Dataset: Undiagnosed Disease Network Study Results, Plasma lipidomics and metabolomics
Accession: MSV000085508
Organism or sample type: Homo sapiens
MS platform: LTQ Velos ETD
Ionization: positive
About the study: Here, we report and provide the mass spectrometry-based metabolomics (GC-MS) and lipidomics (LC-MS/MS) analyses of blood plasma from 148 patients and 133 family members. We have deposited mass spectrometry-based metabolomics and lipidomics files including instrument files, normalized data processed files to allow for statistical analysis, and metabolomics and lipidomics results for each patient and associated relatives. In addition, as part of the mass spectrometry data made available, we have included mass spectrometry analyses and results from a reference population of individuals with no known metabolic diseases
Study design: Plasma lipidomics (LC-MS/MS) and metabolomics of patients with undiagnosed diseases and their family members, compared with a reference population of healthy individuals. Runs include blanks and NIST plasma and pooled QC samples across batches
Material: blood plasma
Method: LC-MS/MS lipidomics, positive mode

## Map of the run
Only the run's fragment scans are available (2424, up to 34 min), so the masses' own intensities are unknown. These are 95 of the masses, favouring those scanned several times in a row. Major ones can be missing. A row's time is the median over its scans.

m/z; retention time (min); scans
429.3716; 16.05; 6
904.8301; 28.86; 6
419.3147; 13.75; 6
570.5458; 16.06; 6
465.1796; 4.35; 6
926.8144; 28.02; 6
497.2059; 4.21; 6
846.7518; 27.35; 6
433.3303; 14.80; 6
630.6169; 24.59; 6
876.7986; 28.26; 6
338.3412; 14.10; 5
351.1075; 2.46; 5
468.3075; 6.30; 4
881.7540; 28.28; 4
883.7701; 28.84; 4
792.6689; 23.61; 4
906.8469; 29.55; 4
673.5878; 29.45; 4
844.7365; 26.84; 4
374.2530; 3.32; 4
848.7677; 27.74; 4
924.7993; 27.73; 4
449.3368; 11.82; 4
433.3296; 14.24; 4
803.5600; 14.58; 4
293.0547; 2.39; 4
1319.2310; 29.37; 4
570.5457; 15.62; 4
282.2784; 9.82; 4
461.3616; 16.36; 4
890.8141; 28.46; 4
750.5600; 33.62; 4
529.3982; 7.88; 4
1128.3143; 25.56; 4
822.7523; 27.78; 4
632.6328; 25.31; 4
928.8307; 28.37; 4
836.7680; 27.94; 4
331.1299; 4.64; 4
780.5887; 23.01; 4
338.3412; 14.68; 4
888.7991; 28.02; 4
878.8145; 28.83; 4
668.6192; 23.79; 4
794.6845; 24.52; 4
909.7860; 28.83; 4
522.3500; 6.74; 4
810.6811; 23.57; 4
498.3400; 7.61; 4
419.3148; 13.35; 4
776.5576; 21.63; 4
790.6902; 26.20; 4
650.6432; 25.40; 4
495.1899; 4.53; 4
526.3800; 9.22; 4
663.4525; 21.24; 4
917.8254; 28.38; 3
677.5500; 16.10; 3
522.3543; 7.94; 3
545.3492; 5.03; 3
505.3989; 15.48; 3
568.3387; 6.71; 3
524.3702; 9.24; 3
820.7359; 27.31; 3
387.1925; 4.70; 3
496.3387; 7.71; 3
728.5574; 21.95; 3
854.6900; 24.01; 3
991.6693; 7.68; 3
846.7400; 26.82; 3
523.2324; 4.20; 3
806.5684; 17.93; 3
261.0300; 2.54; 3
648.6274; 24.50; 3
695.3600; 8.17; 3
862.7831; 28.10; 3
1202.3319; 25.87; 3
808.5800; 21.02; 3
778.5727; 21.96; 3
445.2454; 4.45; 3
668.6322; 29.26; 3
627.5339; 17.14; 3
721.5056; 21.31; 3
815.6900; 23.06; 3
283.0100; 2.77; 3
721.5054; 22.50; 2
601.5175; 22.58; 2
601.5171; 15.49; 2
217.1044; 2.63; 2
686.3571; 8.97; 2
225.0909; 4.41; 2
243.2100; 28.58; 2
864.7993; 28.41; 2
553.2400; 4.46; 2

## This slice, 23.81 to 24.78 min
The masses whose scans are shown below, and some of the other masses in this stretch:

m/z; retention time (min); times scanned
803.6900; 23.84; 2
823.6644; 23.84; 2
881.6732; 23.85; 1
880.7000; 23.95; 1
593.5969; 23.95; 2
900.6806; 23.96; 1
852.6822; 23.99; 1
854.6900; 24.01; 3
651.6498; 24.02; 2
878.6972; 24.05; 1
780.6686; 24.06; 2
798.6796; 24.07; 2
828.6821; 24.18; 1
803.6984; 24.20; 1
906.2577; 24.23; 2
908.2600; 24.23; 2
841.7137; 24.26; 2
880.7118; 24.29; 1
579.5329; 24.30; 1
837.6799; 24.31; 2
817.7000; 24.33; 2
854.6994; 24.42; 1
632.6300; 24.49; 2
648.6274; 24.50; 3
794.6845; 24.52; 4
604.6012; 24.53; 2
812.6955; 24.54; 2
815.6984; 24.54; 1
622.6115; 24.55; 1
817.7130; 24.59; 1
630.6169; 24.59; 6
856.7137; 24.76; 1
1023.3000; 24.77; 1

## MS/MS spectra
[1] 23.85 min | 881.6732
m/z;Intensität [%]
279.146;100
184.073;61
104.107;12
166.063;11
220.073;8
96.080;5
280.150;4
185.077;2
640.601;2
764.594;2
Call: C50H94N2O8P+; most likely C50H90NO8P as [M+NH4]+. No structure assigned. A better scan would help confirm this. (p = 0.73).
Assigned peaks: m/z 279.146 C11H24N2O4P+ | m/z 220.073 C8H15NO4P+ | m/z 184.073 C5H15NO4P+ | m/z 166.063 C5H13NO3P+ | m/z 104.107 C5H14NO+ | m/z 96.080 C6H10N+

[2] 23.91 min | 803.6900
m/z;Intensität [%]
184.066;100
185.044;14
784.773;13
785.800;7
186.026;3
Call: Ion formula probably C46H94N2O6P+. The selected precursor is its M+2 isotope peak.

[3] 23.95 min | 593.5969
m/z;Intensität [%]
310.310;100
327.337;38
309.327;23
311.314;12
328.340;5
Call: Likely CCCCCCCCCCCCCCCCCC(=O)NCCNC(=O)CCCCCCCCCCCCCCCCC or a close isomer (C38H76N2O2, [M+H]+). (p = 0.75).
Assigned peaks: m/z 327.337 C20H43N2O+ | m/z 310.310 C20H40NO+ | m/z 309.327 C20H41N2+

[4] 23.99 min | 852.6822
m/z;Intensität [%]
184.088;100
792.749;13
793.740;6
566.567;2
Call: Likely the lipid PC O-42:4 (C50H94NO7P, [M+H]+). A better scan would help confirm this. (p = 0.75)

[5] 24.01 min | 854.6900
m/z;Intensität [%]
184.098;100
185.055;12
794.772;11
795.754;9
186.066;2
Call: Ion formula probably C50H95NO7P+. The selected precursor is its M+2 isotope peak.

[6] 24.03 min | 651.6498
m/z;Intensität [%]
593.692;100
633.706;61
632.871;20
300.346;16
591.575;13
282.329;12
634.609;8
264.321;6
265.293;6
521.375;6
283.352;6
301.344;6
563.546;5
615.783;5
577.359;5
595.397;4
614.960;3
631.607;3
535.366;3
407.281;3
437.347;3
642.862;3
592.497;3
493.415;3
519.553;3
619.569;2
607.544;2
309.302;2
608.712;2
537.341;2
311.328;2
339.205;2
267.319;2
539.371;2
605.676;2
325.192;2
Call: Reads as inorganic or metal-containing ion. A better scan would help confirm this. (p = 0.78)

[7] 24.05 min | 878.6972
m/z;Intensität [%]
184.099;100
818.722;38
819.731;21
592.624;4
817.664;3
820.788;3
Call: Ion formula probably C52H97NO7P+. Much of the strong signal is not assigned to this ion.

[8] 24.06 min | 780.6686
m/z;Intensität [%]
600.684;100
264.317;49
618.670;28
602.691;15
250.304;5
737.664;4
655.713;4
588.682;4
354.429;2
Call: Composition C47H90NO7+; not identified further. A better scan would help confirm this.

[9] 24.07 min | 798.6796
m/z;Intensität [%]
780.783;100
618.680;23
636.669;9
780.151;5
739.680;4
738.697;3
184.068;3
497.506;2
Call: Composition C47H92NO8+; not identified further. A better scan would help confirm this. Much of the strong signal is not assigned to this ion.

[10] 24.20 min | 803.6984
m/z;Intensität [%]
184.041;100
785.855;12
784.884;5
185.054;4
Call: Ion formula probably C46H96N2O6P+.

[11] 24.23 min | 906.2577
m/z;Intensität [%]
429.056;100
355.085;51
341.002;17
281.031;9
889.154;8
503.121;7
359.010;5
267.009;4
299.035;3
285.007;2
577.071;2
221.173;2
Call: Reads as siloxane background ion. A better scan would help confirm this. (p = 0.93)

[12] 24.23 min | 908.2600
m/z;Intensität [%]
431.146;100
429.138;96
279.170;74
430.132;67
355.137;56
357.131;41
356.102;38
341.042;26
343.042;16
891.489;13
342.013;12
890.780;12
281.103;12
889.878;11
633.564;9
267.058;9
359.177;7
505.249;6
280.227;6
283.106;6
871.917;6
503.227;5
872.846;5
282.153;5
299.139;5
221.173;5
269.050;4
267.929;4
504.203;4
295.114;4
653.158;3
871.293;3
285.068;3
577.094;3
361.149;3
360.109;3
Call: Reads as siloxane background ion. A better scan would help confirm this. (p = 0.93)

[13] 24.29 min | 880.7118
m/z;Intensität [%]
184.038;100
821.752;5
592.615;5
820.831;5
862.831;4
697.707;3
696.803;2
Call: Ion formula probably C52H99NO7P+. A better scan would help confirm this. (p = 0.73).
Assigned peaks: m/z 184.038 C11H6NO2+

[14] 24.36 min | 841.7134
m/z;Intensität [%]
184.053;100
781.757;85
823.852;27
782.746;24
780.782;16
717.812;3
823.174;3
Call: Ion formula probably C49H98N2O6P+. A better scan would help confirm this.

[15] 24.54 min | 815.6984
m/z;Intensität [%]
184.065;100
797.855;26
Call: Likely the lipid SM 42:1;O2 (C47H95N2O6P, [M+H]+). (p = 0.74)

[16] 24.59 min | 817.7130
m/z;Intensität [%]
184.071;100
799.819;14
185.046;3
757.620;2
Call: Ion formula probably C47H98N2O6P+. A better scan would help confirm this. Much of the strong signal is not assigned to this ion.

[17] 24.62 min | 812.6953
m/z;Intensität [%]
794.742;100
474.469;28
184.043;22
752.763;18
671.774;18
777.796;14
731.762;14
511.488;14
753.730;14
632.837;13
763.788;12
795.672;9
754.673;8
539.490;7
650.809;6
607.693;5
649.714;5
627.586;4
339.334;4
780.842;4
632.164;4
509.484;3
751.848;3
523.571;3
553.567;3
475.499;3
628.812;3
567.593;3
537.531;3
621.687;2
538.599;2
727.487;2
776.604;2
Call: Ion formula probably C48H94NO8+. A better scan would help confirm this. Much of the strong signal is not assigned to this ion.

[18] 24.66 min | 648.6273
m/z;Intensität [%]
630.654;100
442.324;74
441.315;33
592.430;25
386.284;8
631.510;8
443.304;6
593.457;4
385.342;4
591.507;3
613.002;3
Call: Ion formula probably C42H82NO3+. A better scan would help confirm this.

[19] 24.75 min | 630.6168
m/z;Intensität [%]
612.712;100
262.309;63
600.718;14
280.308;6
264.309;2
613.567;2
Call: Composition C42H80NO2+; not identified further. A better scan would help confirm this. Much of the strong signal is not assigned to this ion.

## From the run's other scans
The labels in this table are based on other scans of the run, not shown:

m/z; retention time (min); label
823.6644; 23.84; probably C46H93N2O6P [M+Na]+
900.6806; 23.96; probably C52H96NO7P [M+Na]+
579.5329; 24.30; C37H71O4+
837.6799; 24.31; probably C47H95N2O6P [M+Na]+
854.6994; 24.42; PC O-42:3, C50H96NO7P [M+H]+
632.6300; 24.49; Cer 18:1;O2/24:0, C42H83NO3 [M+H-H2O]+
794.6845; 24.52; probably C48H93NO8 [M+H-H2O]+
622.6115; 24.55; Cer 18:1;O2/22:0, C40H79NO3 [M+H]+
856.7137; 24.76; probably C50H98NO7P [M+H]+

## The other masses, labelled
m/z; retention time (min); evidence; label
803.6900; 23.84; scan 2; perhaps an isotope peak of C46H94N2O6P+
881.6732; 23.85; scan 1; probably C50H90NO8P [M+NH4]+
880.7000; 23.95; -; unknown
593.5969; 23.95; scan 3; likely CCCCCCCCCCCCCCCCCC(=O)NCCNC(=O)CCCCCCCCCCCCCCCCC or an isomer, C38H76N2O2 [M+H]+, usually a lab contaminant
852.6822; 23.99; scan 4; likely PC O-42:4, C50H94NO7P [M+H]+
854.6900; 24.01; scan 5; perhaps an isotope peak of C50H95NO7P+
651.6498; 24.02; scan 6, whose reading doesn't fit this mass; unknown
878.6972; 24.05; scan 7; tentatively C52H97NO7P+ (the spectrum may be mixed)
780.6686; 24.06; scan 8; probably C47H90NO7+
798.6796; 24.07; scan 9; probably C47H92NO8+ (the spectrum may be mixed)
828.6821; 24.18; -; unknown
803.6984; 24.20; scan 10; tentatively C46H96N2O6P+
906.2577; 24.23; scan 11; probably a siloxane background ion
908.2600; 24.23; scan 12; probably a siloxane background ion
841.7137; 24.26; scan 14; tentatively C49H98N2O6P+
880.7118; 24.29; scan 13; tentatively C52H99NO7P+
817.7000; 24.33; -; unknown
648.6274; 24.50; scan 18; tentatively C42H82NO3+
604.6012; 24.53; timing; probably [M+H-H2O]+ of the molecule that gives 622.6115 (Cer 18:1;O2/22:0)
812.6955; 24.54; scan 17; tentatively C48H94NO8+ (the spectrum may be mixed)
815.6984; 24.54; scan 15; likely SM 42:1;O2, C47H95N2O6P [M+H]+
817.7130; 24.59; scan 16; tentatively C47H98N2O6P+ (the spectrum may be mixed)
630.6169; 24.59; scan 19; probably C42H80NO2+ (the spectrum may be mixed)
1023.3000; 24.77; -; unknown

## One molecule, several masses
- At 24.55 min, 2 masses probably come from one molecule, Cer 18:1;O2/22:0 (C40H79NO3): 622.6115 [M+H]+ and 604.6012 [M+H-H2O]+.